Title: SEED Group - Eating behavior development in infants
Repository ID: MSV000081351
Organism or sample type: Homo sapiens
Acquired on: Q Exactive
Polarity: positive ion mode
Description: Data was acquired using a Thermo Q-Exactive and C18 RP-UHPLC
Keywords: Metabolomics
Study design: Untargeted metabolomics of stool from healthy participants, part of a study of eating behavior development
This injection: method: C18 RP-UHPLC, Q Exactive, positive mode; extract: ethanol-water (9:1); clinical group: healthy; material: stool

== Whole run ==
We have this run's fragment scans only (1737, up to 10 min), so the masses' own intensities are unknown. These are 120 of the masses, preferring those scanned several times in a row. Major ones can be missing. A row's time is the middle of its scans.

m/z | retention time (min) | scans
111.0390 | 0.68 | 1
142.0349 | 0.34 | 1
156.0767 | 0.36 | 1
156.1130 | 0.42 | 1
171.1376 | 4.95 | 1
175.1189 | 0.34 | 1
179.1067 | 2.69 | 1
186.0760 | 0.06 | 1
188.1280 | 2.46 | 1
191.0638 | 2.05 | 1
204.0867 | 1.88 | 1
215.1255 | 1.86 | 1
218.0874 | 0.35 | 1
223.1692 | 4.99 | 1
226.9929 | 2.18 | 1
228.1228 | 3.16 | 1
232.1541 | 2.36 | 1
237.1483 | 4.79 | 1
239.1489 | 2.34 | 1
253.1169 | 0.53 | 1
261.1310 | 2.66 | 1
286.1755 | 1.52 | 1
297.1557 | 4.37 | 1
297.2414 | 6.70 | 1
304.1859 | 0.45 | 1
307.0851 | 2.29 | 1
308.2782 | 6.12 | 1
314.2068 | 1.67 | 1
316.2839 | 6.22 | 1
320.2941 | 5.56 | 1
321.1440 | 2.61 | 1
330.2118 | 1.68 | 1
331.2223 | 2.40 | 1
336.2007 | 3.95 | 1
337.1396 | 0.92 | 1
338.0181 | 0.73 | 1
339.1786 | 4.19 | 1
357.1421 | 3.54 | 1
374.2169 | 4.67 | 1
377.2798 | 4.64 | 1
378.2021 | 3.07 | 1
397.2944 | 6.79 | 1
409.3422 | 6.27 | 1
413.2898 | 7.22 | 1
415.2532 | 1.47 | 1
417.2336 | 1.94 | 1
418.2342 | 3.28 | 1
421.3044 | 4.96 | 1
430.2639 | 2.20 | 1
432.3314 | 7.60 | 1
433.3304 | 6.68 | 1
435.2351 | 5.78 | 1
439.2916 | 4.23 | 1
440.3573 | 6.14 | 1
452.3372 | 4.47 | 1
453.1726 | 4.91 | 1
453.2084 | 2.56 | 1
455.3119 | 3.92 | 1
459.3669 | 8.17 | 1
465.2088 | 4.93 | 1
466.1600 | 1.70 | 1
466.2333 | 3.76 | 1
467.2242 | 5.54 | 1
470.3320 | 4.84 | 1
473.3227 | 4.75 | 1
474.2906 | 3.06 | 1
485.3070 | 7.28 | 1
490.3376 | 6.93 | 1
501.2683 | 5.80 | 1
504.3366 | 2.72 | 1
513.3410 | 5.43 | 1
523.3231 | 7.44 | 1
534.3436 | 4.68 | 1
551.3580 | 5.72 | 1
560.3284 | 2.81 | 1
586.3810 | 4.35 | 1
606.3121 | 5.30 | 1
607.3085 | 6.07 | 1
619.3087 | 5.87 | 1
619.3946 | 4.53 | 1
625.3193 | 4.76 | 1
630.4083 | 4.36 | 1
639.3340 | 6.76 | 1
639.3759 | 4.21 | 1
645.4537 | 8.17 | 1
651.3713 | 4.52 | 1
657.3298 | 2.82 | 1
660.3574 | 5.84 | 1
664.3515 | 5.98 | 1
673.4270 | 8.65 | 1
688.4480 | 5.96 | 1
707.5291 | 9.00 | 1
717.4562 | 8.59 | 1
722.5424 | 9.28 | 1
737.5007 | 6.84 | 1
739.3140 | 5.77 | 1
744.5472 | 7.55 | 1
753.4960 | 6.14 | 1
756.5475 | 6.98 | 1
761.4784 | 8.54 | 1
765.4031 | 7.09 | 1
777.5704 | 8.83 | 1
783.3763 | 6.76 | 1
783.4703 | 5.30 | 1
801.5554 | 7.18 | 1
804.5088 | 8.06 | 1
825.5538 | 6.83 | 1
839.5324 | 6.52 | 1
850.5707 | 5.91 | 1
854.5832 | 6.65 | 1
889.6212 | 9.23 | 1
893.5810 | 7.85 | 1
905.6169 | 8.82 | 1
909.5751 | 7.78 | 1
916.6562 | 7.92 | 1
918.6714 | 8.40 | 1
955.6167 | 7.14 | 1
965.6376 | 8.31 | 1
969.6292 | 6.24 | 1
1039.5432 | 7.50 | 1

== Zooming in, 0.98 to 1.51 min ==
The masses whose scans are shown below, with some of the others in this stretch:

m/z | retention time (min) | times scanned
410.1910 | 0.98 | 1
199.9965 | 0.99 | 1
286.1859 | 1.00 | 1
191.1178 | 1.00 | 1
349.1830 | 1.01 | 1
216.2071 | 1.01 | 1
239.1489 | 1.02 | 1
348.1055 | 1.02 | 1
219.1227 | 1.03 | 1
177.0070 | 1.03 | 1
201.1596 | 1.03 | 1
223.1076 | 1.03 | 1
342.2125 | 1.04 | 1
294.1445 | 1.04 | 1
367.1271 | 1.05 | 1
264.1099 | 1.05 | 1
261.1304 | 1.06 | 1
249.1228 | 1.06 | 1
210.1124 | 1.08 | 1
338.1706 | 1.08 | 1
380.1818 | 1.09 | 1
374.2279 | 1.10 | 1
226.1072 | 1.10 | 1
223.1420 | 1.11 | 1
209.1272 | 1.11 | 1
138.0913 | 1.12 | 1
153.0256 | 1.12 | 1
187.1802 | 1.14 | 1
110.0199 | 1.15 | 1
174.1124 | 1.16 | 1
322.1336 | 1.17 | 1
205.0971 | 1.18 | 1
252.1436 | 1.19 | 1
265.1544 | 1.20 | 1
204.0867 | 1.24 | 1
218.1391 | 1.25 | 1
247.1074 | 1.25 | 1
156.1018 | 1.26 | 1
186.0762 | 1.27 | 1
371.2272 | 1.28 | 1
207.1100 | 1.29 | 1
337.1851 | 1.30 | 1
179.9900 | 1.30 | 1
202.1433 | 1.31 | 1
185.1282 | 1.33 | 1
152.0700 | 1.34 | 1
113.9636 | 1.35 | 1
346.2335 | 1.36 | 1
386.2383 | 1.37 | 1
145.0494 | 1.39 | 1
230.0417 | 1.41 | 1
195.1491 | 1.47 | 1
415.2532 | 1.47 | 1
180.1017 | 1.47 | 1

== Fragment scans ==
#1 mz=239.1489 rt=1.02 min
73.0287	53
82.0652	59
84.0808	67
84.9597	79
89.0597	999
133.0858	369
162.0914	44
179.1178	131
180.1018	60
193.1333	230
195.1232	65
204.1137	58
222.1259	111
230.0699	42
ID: [M+H]+ of C10H22O6; a weak lead is pentaethylene glycol, OCCOCCOCCOCCOCCO or something close to it.
Structure candidates for C10H22O6 [M+H]+, most likely first: 0.43 pentaethylene glycol, OCCOCCOCCOCCOCCO | 0.57 something else

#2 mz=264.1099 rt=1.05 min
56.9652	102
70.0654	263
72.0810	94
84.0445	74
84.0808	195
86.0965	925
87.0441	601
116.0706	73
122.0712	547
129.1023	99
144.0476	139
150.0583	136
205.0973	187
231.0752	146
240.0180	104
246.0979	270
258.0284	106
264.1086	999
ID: Low-mass fragments fit 122.0712 C6H8N3+, 87.0441 C4H7O2+, 86.0965 C5H12N+, 84.0808 C5H10N+, 70.0654 C4H8N+. Commonly read as 86.0965 (leucine or isoleucine immonium), 84.0808 (lysine or pipecolate immonium), 70.0654 (proline immonium), though other structures fit. Tentative formulas, best first: C11H14N5O3+ 0.61. Top candidate: [M+H]+ of C11H13N5O3. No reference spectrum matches.

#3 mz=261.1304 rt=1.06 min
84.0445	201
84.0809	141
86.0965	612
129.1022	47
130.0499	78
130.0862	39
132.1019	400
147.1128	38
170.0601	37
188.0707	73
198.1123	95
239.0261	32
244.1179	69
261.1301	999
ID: Appears at about the same time as scan 1, and together they fit one molecule, C10H22O6, as [M+H]+ there and [M+Na]+ here. Going by this scan only: Low-mass fragments fit 132.1019 C6H14NO2+, 129.1022 C6H13N2O+, 86.0965 C5H12N+, 84.0809 C5H10N+, 84.0445 C4H6NO+. Commonly read as 86.0965 (leucine or isoleucine immonium), 84.0809 (lysine or pipecolate immonium), 84.0445 (glutamate or glutamine fragment), though other structures fit. Tentative formulas, best first: C8H17N6O4+ 0.15. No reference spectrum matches.

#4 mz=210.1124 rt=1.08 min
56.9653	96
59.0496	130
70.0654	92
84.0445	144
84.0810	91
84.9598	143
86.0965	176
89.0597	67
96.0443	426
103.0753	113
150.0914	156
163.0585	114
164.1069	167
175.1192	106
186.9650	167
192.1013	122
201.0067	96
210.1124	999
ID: Losses from the precursor: H2O to 192.1013, CH2O2 to 164.1069, C2H4O2 to 150.0914. Ion C11H16NO3+, likely [M+H]+ of C11H15NO3; structure open.

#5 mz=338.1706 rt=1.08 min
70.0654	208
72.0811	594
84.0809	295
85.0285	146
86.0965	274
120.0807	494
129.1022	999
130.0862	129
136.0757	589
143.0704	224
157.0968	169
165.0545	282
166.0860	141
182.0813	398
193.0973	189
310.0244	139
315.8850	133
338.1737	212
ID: Ion C16H24N3O5+, likely [M+H]+ of C16H23N3O5; structure open.
Structure candidates for C16H23N3O5 [M+H]+, most likely first: 0.19 Gly-Val-Tyr, CC(C)C(NC(=O)CN)C(=O)NC(Cc1ccc(O)cc1)C(=O)O | 0.10 Val-Gly-Tyr, CC(C)C(N)C(=O)NCC(=O)NC(Cc1ccc(O)cc1)C(=O)O | 0.71 something else

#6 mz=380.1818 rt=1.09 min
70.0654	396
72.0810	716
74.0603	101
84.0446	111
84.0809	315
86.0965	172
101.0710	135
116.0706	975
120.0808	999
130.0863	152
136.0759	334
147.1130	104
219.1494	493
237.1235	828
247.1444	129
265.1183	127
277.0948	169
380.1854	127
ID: Fragment formulas: 237.1235 C12H17N2O3+, 120.0808 C8H10N+, 116.0706 C5H10NO2+. [M+H]+ of C18H25N3O6; a weak lead is Thr-Tyr-Pro, CC(O)C(N)C(=O)NC(Cc1ccc(O)cc1)C(=O)N1CCCC1C(=O)O or something close to it. Class: Carboxylic acids and derivatives.
Structure candidates for C18H25N3O6 [M+H]+, most likely first: 0.18 Thr-Tyr-Pro, CC(O)C(N)C(=O)NC(Cc1ccc(O)cc1)C(=O)N1CCCC1C(=O)O | 0.07 Tyr-Thr-Pro, CC(O)C(NC(=O)C(N)Cc1ccc(O)cc1)C(=O)N1CCCC1C(=O)O | 0.75 something else

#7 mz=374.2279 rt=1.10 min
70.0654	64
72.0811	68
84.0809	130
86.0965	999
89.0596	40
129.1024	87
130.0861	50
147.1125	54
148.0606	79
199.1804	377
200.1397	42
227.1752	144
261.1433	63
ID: [M+H]+ of C17H31N3O6; a weak lead is Ile-Ile-Glu, CCC(C)C(N)C(=O)NC(C(=O)NC(CCC(=O)O)C(=O)O)C(C)CC or something close to it.
Structure candidates for C17H31N3O6 [M+H]+, most likely first: 0.16 Ile-Ile-Glu, CCC(C)C(N)C(=O)NC(C(=O)NC(CCC(=O)O)C(=O)O)C(C)CC | 0.10 Leu-Leu-Glu, CC(C)CC(N)C(=O)NC(CC(C)C)C(=O)NC(CCC(=O)O)C(=O)O | 0.07 Ile-Leu-Glu, CCC(C)C(N)C(=O)NC(CC(C)C)C(=O)NC(CCC(=O)O)C(=O)O | 0.05 Leu-Ile-Glu, CCC(C)C(NC(=O)C(N)CC(C)C)C(=O)NC(CCC(=O)O)C(=O)O | 0.62 something else

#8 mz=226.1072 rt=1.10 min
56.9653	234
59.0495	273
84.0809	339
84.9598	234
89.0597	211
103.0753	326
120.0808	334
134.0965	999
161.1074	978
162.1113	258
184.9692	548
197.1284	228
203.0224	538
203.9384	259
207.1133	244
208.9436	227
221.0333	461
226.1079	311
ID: Tentative composition C11H16NO4+.

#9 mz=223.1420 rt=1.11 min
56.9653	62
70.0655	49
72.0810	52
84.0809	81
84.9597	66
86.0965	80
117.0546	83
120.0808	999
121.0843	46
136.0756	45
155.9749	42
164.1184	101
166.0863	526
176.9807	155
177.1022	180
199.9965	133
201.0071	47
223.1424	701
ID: Tentative composition C10H20N2NaO2+. Another ion of the same compound would help confirm this.

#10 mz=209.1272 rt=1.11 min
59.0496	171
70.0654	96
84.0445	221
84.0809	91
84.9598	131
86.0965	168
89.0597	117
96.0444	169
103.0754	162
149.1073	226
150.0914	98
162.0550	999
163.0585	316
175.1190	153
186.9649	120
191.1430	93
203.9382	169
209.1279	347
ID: Losses from the precursor: C2H4O2 to 149.1073. Tentative composition C11H17N2O2+. Some main peaks are unassigned, so the spectrum may be mixed.

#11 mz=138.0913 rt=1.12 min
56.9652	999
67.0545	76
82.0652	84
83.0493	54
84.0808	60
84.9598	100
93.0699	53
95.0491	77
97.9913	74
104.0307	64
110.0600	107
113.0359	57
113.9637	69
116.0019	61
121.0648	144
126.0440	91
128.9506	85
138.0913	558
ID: Losses from the precursor: NH3 to 121.0648, C2H4 to 110.0600. Fragments: 121.0648 C8H9O+, 110.0600 C6H8NO+. Ion C8H12NO+, likely [M+H]+ of C8H11NO; structure open.

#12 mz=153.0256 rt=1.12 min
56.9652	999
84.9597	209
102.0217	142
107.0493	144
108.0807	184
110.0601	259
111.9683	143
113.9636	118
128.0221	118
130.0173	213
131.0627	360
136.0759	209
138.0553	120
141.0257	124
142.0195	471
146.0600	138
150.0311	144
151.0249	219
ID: Low-mass fragments fit 107.0493 C7H7O+. Formula: undetermined. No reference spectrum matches.

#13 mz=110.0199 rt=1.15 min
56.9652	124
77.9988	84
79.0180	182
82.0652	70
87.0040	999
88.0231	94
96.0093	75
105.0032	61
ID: Likely inorganic or metal-containing ion. This scan alone may not settle the call.

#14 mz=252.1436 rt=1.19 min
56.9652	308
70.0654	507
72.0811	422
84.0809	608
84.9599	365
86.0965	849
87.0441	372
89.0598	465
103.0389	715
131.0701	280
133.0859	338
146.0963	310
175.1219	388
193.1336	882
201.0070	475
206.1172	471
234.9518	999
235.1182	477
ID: Losses from the precursor: NH3 to 235.1182, C6H12O6 to 72.0811. Tentative composition C10H22NO6+. This scan alone may not settle the call.

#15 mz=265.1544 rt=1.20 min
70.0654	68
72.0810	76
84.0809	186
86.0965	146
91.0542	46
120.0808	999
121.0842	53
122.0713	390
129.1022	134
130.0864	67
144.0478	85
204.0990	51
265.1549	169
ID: Likely Phenylalanylvaline, CC(C)C(NC(=O)C(N)Cc1ccccc1)C(=O)O or a close isomer (C14H20N2O3, [M+H]+). Class: Carboxylic acids and derivatives.

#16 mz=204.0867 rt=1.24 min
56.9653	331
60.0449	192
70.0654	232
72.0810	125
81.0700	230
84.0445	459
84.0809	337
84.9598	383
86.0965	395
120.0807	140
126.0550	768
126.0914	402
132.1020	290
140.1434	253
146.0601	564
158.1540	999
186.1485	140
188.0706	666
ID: Assigned product ions: 126.0914 C7H12NO+, 126.0550 C6H8NO2+, 86.0965 C5H12N+, 84.0445 C4H6NO+. Tentative composition C8H14NO5+.
Structure candidates, most likely first: 0.08 N-acetylglucosamine, CC(=O)NC1C(O)OC(CO)C(O)C1O as [M+H-H2O]+ | 0.05 N-Acetyl-glucopyranosylamine, CC(=O)NC1OC(CO)C(O)C(O)C1O as [M+H-H2O]+ | 0.04 2-Acetamidoglucal, CC(=O)NC1=COC(CO)C(O)C1O as [M+H]+ | 0.83 something else

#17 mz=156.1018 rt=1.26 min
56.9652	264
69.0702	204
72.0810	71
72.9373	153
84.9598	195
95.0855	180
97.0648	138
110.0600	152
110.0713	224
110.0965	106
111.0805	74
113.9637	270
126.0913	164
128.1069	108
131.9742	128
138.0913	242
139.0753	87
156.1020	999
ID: Losses from the precursor: H2O to 138.0913, CO to 128.1069, CH2O to 126.0913, C2H6O to 110.0600. Assigned ions: 138.0913 C8H12NO+, 69.0702 C5H9+. The ion is C8H14NO2+.

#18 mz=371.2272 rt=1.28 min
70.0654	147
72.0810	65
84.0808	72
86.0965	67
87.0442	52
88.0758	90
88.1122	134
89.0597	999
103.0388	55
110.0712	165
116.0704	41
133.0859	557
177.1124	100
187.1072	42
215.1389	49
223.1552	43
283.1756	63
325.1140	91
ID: Low-mass fragments fit 110.0712 C5H8N3+, 89.0597 C4H9O2+, 88.1122 C5H14N+, 88.0758 C4H10NO+, 70.0654 C4H8N+. Commonly read as 110.0712 (histidine immonium), 89.0597 (polyethylene glycol unit), though other structures fit. Formula: undetermined. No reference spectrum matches.

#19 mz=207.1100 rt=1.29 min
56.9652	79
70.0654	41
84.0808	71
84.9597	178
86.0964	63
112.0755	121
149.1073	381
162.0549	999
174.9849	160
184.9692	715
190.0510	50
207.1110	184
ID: Tentative composition C9H16N2NaO2+. Another ion of the same compound would help confirm this. Some main peaks are unassigned, so the spectrum may be mixed.

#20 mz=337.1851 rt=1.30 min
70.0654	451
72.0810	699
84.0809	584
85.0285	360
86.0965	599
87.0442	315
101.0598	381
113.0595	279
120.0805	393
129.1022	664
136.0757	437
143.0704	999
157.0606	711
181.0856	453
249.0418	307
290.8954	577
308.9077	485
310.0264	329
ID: Low-mass fragments fit 157.0606 C6H9N2O3+, 143.0704 C7H11O3+, 129.1022 C6H13N2O+, 86.0965 C5H12N+, 72.0810 C4H10N+. Commonly read as 86.0965 (leucine or isoleucine immonium), though other structures fit. Formula: undetermined. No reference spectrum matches.

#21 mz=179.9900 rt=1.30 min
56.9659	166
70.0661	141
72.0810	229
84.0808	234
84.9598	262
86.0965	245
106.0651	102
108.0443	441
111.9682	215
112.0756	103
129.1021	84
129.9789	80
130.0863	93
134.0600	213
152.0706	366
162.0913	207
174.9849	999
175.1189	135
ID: Formula: undetermined. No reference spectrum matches.

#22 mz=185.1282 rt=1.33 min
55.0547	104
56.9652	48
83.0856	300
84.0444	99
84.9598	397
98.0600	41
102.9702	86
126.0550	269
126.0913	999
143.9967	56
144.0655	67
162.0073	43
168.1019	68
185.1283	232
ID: Losses from the precursor: C3H9N to 126.0550. Tentative composition C9H17N2O2+. Another ion of the same compound would help confirm this.

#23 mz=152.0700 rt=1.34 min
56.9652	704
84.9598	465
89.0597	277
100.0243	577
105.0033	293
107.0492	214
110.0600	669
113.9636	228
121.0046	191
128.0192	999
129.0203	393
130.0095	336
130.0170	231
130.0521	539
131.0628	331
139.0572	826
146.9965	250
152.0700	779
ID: Losses from the precursor: C2H2O to 110.0600, CH3NO to 107.0492. Ion C8H10NO2+, likely [M+H]+ of C8H9NO2; structure open. Some main peaks are unassigned, so the spectrum may be mixed.

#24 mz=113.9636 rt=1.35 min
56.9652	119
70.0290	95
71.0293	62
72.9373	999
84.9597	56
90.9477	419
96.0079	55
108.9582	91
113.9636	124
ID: Reads as iron adduct ion (FeC2H4NO+).

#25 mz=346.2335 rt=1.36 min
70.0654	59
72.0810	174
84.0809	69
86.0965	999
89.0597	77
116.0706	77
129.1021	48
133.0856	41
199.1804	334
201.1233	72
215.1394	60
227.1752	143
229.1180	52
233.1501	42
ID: [M+H]+ of C16H31N3O5; a weak lead is Leu-Leu-Thr, CC(C)CC(N)C(=O)NC(CC(C)C)C(=O)NC(C(=O)O)C(C)O or something close to it. Class: Polypeptides.

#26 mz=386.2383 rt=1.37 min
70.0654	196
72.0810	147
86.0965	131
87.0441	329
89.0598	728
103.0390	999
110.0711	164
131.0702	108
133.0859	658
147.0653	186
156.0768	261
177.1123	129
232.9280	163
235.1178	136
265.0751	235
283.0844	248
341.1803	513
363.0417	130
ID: Losses from the precursor: C2H7N to 341.1803. Assigned product ions: 341.1803 C14H29O9+, 177.1123 C8H17O4+, 147.0653 C6H11O4+, 103.0390 C4H7O3+, 89.0598 C4H9O2+, 87.0441 C4H7O2+. Ion C16H36NO9+, likely [M+NH4]+ of C16H32O9; structure open.

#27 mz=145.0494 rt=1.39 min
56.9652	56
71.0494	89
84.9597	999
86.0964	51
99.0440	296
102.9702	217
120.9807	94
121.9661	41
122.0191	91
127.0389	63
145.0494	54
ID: Losses from the precursor: CH2O2 to 99.0440. Fragments: 99.0440 C5H7O2+, 71.0494 C4H7O+. Tentative composition C6H9O4+. Some main peaks are unassigned, so the spectrum may be mixed.

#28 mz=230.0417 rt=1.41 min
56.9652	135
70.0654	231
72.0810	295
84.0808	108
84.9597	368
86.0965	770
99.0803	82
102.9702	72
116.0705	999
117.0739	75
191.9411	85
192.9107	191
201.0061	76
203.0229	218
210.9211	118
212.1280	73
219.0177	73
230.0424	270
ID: The ion is C10H9NNaO4+. Another ion of the same compound would help confirm this. Some main peaks are unassigned, so the spectrum may be mixed.

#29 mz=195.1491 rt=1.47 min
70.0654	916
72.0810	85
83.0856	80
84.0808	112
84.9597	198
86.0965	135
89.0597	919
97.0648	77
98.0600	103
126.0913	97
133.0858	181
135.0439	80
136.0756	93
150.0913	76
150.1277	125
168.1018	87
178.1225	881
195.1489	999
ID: Losses from the precursor: NH3 to 178.1225, CH3NO to 150.1277, C3H9N to 136.0756. Assigned ions: 178.1225 C11H16NO+, 150.1277 C10H16N+, 86.0965 C5H12N+, 70.0654 C4H8N+. Tentative composition C11H19N2O+.

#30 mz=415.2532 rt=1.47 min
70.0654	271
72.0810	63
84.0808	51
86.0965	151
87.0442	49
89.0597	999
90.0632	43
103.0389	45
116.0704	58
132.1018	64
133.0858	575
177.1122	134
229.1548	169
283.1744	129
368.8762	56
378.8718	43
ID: Low-mass fragments fit 132.1018 C6H14NO2+, 89.0597 C4H9O2+, 86.0965 C5H12N+, 72.0810 C4H10N+, 70.0654 C4H8N+. Commonly read as 89.0597 (polyethylene glycol unit), 86.0965 (leucine or isoleucine immonium), 70.0654 (proline immonium), though other structures fit. Formula: undetermined. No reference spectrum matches.

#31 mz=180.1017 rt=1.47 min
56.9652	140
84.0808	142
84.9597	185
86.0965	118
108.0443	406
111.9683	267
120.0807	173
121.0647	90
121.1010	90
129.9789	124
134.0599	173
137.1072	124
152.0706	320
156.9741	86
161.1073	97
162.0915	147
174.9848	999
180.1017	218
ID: Losses from the precursor: H2O to 162.0915, C2H4 to 152.0706, C2H6O to 134.0599, C2H4O2 to 120.0807. Ion C10H14NO2+, likely [M+H]+ of C10H13NO2; structure open.

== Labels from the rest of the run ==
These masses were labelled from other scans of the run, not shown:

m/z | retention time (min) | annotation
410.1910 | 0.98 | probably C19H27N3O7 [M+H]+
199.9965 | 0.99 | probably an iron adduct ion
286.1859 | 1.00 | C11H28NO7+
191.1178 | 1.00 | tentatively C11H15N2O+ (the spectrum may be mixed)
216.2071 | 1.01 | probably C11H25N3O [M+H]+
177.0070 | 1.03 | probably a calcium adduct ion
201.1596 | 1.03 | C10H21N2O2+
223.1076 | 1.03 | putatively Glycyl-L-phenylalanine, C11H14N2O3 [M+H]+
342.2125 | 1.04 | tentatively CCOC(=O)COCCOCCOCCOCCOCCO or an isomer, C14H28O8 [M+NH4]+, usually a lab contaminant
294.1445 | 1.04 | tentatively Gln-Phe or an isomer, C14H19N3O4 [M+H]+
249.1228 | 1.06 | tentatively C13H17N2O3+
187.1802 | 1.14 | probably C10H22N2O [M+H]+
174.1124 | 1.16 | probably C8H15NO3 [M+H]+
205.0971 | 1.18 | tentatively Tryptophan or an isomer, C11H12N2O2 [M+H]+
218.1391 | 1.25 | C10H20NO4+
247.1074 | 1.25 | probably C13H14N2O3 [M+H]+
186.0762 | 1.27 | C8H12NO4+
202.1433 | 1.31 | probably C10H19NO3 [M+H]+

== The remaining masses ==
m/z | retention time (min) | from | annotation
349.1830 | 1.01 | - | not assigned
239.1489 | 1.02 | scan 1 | tentatively pentaethylene glycol or an isomer, C10H22O6 [M+H]+, usually a lab contaminant
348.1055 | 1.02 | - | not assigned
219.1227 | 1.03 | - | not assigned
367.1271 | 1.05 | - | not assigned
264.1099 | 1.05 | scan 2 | not assigned
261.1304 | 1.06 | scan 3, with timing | probably [M+Na]+ of the molecule that gives 239.1489 (tentatively pentaethylene glycol or an isomer), usually a lab contaminant
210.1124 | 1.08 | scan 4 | probably C11H15NO3 [M+H]+
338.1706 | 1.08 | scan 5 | probably C16H23N3O5 [M+H]+
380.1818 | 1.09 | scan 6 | tentatively Thr-Tyr-Pro or an isomer, C18H25N3O6 [M+H]+
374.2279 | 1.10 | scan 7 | tentatively Ile-Ile-Glu or an isomer, C17H31N3O6 [M+H]+
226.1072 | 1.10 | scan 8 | tentatively C11H16NO4+
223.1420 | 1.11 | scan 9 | tentatively C10H20N2NaO2+
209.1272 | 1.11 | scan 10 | tentatively C11H17N2O2+ (the spectrum may be mixed)
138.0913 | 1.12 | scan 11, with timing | probably [M+H-2H2O]+ of the molecule that gives 174.1124 (C8H15NO3)
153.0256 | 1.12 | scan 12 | not assigned
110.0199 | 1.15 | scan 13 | probably an inorganic or metal-containing ion
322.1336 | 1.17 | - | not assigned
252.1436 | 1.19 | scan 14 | tentatively C10H22NO6+
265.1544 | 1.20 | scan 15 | likely Phenylalanylvaline or an isomer, C14H20N2O3 [M+H]+
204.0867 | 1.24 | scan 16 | tentatively C8H14NO5+
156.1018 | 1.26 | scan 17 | C8H14NO2+
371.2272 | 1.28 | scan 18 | not assigned
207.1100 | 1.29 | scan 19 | tentatively C9H16N2NaO2+ (the spectrum may be mixed)
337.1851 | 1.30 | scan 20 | not assigned
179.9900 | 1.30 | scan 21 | not assigned
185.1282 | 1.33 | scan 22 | tentatively C9H17N2O2+
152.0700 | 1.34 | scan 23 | probably C8H9NO2 [M+H]+ (the spectrum may be mixed)
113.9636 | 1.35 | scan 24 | probably an iron adduct ion
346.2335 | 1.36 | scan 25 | tentatively Leu-Leu-Thr or an isomer, C16H31N3O5 [M+H]+
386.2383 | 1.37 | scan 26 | probably C16H32O9 [M+NH4]+
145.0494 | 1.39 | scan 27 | tentatively C6H9O4+ (the spectrum may be mixed)
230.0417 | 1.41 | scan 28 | probably C10H9NNaO4+ (the spectrum may be mixed)
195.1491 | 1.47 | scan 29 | tentatively C11H19N2O+
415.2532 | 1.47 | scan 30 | not assigned
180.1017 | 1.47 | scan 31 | probably C10H13NO2 [M+H]+

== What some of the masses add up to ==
- At 1.02 min, 2 masses probably come from one molecule, tentatively pentaethylene glycol or an isomer (C10H22O6), usually a lab contaminant: 239.1489 [M+H]+ and 261.1304 [M+Na]+.
- At 1.16 min, 2 masses probably come from one molecule, C8H15NO3: 174.1124 [M+H]+ and 138.0913 [M+H-2H2O]+.